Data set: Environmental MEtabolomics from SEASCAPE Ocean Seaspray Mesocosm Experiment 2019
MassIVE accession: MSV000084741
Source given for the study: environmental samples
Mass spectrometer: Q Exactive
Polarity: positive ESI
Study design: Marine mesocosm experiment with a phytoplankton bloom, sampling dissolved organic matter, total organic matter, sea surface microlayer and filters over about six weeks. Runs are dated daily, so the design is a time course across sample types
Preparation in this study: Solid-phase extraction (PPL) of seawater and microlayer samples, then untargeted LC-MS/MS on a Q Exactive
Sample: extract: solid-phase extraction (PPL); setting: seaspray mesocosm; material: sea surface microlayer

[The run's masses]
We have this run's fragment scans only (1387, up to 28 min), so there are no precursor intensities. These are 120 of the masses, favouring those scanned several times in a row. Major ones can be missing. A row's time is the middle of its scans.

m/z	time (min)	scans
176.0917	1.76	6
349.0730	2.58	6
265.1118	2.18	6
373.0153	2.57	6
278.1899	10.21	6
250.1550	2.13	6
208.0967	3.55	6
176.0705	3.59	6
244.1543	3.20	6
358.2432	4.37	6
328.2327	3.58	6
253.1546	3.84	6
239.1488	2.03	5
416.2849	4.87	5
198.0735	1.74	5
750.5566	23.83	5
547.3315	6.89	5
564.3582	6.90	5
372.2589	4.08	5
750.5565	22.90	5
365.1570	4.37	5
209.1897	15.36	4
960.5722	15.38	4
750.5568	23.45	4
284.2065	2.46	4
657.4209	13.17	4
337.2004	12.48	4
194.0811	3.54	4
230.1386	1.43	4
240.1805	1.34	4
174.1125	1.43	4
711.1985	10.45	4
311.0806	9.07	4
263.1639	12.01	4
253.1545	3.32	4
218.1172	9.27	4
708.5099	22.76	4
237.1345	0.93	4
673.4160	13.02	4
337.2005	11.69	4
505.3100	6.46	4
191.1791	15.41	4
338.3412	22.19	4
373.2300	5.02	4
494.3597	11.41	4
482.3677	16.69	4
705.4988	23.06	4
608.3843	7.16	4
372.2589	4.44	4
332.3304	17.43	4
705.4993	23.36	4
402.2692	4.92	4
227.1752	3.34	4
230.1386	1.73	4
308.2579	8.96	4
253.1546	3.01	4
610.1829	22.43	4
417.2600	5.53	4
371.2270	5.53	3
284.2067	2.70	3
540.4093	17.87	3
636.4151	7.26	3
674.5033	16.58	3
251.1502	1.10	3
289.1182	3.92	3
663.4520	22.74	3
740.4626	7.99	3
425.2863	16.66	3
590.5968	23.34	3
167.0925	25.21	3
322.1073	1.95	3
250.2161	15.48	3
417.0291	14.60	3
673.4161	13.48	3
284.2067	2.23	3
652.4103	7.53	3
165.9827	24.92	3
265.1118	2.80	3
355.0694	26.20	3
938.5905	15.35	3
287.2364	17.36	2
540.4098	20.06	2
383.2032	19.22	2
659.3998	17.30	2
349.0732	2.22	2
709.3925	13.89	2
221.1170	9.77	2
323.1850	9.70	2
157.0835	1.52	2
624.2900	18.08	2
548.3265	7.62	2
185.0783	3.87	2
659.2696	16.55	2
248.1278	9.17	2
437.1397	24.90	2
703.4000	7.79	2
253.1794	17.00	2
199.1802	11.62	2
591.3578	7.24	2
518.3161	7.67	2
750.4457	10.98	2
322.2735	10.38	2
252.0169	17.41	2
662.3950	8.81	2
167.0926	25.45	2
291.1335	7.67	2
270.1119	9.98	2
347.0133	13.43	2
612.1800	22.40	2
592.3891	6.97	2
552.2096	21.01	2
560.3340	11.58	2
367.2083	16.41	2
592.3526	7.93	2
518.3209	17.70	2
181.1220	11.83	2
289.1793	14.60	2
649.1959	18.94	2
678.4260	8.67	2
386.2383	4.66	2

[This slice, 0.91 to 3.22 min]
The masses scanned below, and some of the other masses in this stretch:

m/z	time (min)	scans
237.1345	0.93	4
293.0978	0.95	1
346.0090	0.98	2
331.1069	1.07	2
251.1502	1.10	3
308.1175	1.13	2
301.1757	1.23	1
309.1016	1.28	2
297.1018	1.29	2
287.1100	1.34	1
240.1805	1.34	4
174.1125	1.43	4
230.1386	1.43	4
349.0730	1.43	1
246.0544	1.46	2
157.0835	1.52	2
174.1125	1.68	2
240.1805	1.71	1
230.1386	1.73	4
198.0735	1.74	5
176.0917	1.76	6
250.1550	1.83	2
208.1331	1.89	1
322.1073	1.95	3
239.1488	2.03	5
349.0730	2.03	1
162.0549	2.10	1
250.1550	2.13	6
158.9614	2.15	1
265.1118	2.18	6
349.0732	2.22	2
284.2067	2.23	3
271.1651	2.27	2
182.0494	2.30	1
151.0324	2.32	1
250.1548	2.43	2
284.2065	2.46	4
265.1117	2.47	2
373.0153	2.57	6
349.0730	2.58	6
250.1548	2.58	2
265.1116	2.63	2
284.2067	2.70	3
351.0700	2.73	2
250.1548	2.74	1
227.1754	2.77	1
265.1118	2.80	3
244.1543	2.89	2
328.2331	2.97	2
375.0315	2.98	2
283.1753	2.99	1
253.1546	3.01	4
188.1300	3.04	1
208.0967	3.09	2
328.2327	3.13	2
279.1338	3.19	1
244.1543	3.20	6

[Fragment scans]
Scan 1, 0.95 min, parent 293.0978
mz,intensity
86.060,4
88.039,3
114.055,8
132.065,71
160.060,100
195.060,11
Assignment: [M+H]+, C10H16N2O8, O=C(O)CN(CCN(CC(=O)O)CC(=O)O)CC(=O)O, EDTA [level 2] Stereochemistry is not determined.
Peaks: 86.060 C4H8NO+; 88.039 C3H6NO2+; 114.055 C5H8NO2+; 132.065 C5H10NO3+; 160.060 C6H10NO4+ from *CCN(CC(=O)O)CC(=O)O

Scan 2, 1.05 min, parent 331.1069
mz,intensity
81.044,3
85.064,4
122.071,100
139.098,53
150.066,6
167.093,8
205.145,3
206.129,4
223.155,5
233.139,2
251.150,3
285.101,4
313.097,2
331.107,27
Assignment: C12H19N4O5S+; most likely C12H18N4O5S as [M+H]+. No structure assigned.
Chance of each structure for C12H18N4O5S [M+H]+: CC(=C(CCO)S(=O)(=O)O)N(C=O)Cc1cnc(C)nc1N 0.34; other 0.66
Peaks: 122.071 C6H8N3+; 139.098 C6H11N4+; 150.066 C7H8N3O+; 167.093 C7H11N4O+; 206.129 C11H16N3O+; 223.155 C11H19N4O+; 285.101 C11H17N4O3S+ (CH2O2 lost); 331.107 C12H19N4O5S+ (precursor)

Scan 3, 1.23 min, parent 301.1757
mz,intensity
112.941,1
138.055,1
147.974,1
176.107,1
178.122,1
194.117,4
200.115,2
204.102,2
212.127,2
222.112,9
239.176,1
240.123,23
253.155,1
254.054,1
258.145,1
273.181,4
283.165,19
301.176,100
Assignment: Ion formula C14H25N2O5+; adduct and structure open.
Peaks: 138.055 C7H8NO2+; 178.122 C11H16NO+; 194.117 C11H16NO2+; 204.102 C12H14NO2+; 212.127 C11H18NO3+ (C3H7NO2 lost); 222.112 C12H16NO3+; 239.176 C13H23N2O2+ (CH2O3 lost); 240.123 C12H18NO4+ (C2H7NO lost); 273.181 C13H25N2O4+ (CO lost); 283.165 C14H23N2O4+ (H2O lost); 301.176 C14H25N2O5+ (precursor)

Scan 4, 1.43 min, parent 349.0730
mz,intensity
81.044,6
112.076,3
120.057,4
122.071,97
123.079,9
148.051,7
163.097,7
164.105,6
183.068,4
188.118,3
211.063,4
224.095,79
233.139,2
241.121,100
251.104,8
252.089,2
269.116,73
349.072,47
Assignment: Neutral losses: SO3 to 269.116. By mass alone: 163.097 C8H11N4+, 122.071 C6H8N3+, 81.044 C4H5N2+.

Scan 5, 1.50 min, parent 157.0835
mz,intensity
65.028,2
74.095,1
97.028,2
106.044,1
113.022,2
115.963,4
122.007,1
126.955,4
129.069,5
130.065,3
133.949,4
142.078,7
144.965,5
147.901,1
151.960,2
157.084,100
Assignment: By mass alone: 97.028 C5H5O2+.

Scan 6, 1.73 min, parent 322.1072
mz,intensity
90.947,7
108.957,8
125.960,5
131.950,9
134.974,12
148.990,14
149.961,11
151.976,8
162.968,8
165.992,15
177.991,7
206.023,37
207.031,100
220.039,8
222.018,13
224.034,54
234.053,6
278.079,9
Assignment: Reads as iron adduct ion (FeC12H26O6+).

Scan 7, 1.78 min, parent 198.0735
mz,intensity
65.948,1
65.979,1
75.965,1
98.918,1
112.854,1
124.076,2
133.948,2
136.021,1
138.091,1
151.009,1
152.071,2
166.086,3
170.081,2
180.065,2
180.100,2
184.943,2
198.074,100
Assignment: Ion formula C7H13NNaO4+; adduct and structure open. Another ion of the same compound would help confirm this.

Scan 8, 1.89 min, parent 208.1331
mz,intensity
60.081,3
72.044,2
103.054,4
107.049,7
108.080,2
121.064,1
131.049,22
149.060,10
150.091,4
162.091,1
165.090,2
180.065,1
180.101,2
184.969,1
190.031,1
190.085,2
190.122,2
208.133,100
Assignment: Ion formula C12H18NO2+; adduct and structure open.
Peaks: 60.081 C3H10N+; 72.044 C3H6NO+; 103.054 C8H7+; 107.049 C7H7O+; 108.080 C7H10N+; 121.064 C8H9O+ (C4H9NO lost); 131.049 C9H7O+; 149.060 C9H9O2+ (C3H9N lost); 150.091 C9H12NO+ (C3H6O lost); 162.091 C10H12NO+ (C2H6O lost); 165.090 C10H13O2+ (C2H5N lost); 180.101 C10H14NO2+ (C2H4 lost); 190.122 C12H16NO+ (H2O lost); 208.133 C12H18NO2+ (precursor)

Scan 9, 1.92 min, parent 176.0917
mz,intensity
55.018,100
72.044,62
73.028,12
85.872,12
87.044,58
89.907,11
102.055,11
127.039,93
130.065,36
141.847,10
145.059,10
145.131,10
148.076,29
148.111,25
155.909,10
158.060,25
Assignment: Ion formula C7H14NO4+; adduct and structure open.
Peaks: 55.018 C3H3O+; 72.044 C3H6NO+; 73.028 C3H5O2+; 87.044 C4H7O2+ (C3H7NO2 lost); 102.055 C4H8NO2+ (C3H6O2 lost); 127.039 C6H7O3+

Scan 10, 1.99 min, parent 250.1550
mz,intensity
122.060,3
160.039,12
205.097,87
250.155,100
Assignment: Ion formula probably C13H20N3O2+.
Peaks: 205.097 C11H13N2O2+ (C2H7N lost); 250.155 C13H20N3O2+ (precursor)

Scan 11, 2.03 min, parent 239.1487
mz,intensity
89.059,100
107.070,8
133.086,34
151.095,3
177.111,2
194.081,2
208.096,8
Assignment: C10H23O6+; most likely C10H22O6 as [M+H]+. No structure assigned. A better scan would help confirm this.
Peaks: 89.059 C4H9O2+; 107.070 C4H11O3+; 133.086 C6H13O3+

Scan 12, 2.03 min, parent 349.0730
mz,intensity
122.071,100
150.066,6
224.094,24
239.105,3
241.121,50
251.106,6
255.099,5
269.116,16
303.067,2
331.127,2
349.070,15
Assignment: Neutral losses: SO3 to 269.116. By mass alone: 122.071 C6H8N3+.

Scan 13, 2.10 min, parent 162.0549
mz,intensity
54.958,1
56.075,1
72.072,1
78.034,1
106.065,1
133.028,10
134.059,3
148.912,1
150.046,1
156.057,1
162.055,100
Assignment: Ion formula C9H8NO2+; adduct and structure open.
Chance of each structure: 2-(methylcarbamoyl)benzoic acid, CNC(=O)c1ccccc1C(=O)O as [M+H-H2O]+ 0.07; N-Methylphthalimide, CN1C(=O)c2ccccc2C1=O as [M+H]+ 0.05; Hippuric acid, O=C(O)CNC(=O)c1ccccc1 as [M+H-H2O]+ 0.04; other 0.84
Peaks: 78.034 C5H4N+ (C4H4O2 lost); 106.065 C7H8N+ (C2O2 lost); 133.028 C8H5O2+ (CH3N lost); 134.059 C8H8NO+ (CO lost); 162.055 C9H8NO2+ (precursor)

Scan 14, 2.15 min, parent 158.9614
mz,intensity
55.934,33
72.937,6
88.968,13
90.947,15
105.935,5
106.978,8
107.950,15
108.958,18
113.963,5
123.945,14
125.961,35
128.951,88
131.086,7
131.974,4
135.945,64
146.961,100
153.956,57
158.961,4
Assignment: Reads as salt cluster ion.

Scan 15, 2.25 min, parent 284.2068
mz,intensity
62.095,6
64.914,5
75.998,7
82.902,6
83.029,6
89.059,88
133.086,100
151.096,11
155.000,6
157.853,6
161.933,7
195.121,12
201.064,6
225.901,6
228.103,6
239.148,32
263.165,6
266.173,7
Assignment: C12H30NO6+; most likely C12H26O6 as [M+NH4]+. No structure assigned. Class: Organooxygen compounds. A better scan would help confirm this.
Chance of each structure for C12H26O6 [M+NH4]+: 3,6,9,12,15-Pentaoxaheptadecan-1-ol, CCOCCOCCOCCOCCOCCO 0.49; other 0.51
Peaks: 89.059 C4H9O2+; 133.086 C6H13O3+; 151.096 C6H15O4+; 195.121 C8H19O5+ (C4H11NO lost); 239.148 C10H23O6+ (C2H7N lost)

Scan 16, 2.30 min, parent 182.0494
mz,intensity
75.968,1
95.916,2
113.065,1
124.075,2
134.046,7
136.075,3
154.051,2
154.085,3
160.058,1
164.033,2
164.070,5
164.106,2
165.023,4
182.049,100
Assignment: [M+H]+ of C6H7N5S; best candidate, uncertain: 6-Methylthioguanine, CSc1nc(N)nc2[nH]cnc12.

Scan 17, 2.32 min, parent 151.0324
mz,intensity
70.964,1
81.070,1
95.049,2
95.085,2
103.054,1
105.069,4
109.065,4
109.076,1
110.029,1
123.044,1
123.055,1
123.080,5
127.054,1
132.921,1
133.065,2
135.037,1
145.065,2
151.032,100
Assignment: By mass alone: 103.054 C8H7+.

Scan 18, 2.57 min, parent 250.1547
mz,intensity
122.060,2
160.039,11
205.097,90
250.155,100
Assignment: Ion formula probably C13H20N3O2+.
Peaks: 205.097 C11H13N2O2+ (C2H7N lost); 250.155 C13H20N3O2+ (precursor)

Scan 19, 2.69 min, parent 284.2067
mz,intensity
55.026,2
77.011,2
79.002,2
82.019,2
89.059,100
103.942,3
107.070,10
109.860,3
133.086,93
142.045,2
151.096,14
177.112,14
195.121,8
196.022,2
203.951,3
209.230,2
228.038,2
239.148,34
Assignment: [M+NH4]+ of C12H26O6; best candidate, uncertain: 3,6,9,12,15-Pentaoxaheptadecan-1-ol, CCOCCOCCOCCOCCOCCO. Class: Organooxygen compounds.
Chance of each structure for C12H26O6 [M+NH4]+: 3,6,9,12,15-Pentaoxaheptadecan-1-ol, CCOCCOCCOCCOCCOCCO 0.54; other 0.46
Peaks: 89.059 C4H9O2+; 107.070 C4H11O3+; 133.086 C6H13O3+; 151.096 C6H15O4+; 195.121 C8H19O5+ (C4H11NO lost); 239.148 C10H23O6+ (C2H7N lost)

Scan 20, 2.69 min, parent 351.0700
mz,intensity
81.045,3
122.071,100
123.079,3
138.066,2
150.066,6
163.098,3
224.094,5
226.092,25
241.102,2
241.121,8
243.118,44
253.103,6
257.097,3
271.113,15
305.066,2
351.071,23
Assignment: Neutral losses: SO3 to 271.113. By mass alone: 122.071 C6H8N3+.

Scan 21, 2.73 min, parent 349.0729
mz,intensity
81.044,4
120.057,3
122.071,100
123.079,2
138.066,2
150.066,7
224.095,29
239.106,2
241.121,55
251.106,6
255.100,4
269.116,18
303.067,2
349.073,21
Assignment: Neutral losses: SO3 to 269.116. By mass alone: 122.071 C6H8N3+.

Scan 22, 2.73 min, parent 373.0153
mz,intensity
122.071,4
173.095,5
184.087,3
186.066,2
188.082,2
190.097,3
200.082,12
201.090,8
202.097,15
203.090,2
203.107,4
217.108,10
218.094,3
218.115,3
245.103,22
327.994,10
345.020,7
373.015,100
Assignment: Neutral losses: CO to 345.020, CH3NO to 327.994. By mass alone: 122.071 C6H8N3+.

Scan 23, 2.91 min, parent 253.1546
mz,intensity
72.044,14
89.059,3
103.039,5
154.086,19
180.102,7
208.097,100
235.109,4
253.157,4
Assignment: C13H21N2O3+; most likely C13H20N2O3 as [M+H]+. No structure assigned.
Chance of each structure for C13H20N2O3 [M+H]+: COc1ccc(OC(=O)N(C)C)c(CN(C)C)c1 0.06; COc1ccc(CN(C)C)c(OC(=O)N(C)C)c1 0.04; other 0.90
Peaks: 72.044 C3H6NO+; 103.039 C4H7O3+; 154.086 C8H12NO2+ (C5H9NO lost); 180.102 C10H14NO2+ (C3H7NO lost); 208.097 C11H14NO3+ (C2H7N lost); 253.157 C13H21N2O3+ (precursor)

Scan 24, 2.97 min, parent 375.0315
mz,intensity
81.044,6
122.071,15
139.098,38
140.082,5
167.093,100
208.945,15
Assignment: By mass alone: 167.093 C7H11N4O+, 140.082 C6H10N3O+, 139.098 C6H11N4+, 122.071 C6H8N3+, 81.044 C4H5N2+.

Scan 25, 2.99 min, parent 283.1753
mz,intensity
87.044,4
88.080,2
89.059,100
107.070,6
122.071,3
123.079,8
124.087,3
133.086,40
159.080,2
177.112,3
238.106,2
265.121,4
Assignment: [M+H]+ of C12H26O7, probably Hexaethylene glycol, OCCOCCOCCOCCOCCOCCO. Class: Organooxygen compounds.
Chance of each structure for C12H26O7 [M+H]+: Hexaethylene glycol, OCCOCCOCCOCCOCCOCCO 0.73; other 0.27
Peaks: 89.059 C4H9O2+ from *CCOCCO; 107.070 C4H11O3+ from *OCCOCCO; 133.086 C6H13O3+ from *CCOCCOCCO

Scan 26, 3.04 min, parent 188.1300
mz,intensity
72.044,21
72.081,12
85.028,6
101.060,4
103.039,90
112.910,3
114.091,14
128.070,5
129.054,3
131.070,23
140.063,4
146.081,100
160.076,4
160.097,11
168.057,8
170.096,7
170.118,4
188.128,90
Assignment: By mass alone: 131.070 C6H11O3+, 114.091 C6H12NO+.

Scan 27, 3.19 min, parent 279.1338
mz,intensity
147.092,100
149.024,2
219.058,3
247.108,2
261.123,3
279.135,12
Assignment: [M+H]+ of C14H18N2O4, probably alpha-ribazole, Cc1cc2ncn(C3OC(CO)C(O)C3O)c2cc1C.
Chance of each structure for C14H18N2O4 [M+H]+: alpha-ribazole, Cc1cc2ncn(C3OC(CO)C(O)C3O)c2cc1C 0.81; other 0.19
Peaks: 147.092 C9H11N2+ from *n1cnc2cc(C)c(C)cc21; 279.135 C14H19N2O4+ (precursor)

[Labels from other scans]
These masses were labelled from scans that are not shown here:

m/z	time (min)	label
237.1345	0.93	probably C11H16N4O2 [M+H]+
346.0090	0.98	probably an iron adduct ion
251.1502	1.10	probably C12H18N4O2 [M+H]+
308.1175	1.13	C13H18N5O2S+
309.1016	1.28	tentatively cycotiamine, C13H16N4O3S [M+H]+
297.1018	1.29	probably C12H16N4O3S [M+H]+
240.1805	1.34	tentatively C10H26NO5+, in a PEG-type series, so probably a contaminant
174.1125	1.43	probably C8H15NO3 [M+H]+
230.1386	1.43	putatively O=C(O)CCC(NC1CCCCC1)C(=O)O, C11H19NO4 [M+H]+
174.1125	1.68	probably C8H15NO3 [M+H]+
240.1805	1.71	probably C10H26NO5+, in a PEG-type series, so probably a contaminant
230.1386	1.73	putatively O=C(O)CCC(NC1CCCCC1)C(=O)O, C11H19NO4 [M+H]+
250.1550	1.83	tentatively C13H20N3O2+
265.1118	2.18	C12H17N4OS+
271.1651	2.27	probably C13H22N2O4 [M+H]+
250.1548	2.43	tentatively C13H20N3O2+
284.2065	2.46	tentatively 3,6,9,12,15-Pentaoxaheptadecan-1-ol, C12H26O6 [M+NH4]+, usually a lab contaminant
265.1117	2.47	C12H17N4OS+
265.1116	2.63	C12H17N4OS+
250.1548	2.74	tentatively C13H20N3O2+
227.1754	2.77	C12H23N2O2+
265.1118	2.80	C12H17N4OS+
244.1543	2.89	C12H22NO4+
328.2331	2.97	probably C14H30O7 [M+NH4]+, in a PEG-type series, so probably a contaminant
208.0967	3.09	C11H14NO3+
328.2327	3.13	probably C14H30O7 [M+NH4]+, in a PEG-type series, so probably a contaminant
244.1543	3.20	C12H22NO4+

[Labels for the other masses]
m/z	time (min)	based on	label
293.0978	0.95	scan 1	putatively EDTA, C10H16N2O8 [M+H]+, usually a lab contaminant
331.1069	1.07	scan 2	probably C12H18N4O5S [M+H]+
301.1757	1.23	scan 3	C14H25N2O5+
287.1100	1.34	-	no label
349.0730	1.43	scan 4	no label
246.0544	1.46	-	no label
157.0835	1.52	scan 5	no label
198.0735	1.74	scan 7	probably C7H13NNaO4+
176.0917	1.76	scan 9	C7H14NO4+
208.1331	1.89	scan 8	C12H18NO2+
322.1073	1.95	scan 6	probably an iron adduct ion
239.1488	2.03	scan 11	probably C10H22O6 [M+H]+
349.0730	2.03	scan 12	no label
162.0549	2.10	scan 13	C9H8NO2+
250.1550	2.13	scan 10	tentatively C13H20N3O2+
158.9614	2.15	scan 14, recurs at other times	probably a salt cluster ion (perhaps background, or a peak's tail)
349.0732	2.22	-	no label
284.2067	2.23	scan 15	probably C12H26O6 [M+NH4]+, in a PEG-type series, so probably a contaminant
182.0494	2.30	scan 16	tentatively 6-Methylthioguanine, C6H7N5S [M+H]+
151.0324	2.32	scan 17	no label
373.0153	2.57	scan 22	no label
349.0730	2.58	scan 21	no label
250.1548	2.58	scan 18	tentatively C13H20N3O2+
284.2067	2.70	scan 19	tentatively 3,6,9,12,15-Pentaoxaheptadecan-1-ol, C12H26O6 [M+NH4]+, usually a lab contaminant
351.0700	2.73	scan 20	no label
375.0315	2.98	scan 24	no label
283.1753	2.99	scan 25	likely Hexaethylene glycol, C12H26O7 [M+H]+, usually a lab contaminant
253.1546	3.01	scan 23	probably C13H20N2O3 [M+H]+
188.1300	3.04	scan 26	no label
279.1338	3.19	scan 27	likely alpha-ribazole, C14H18N2O4 [M+H]+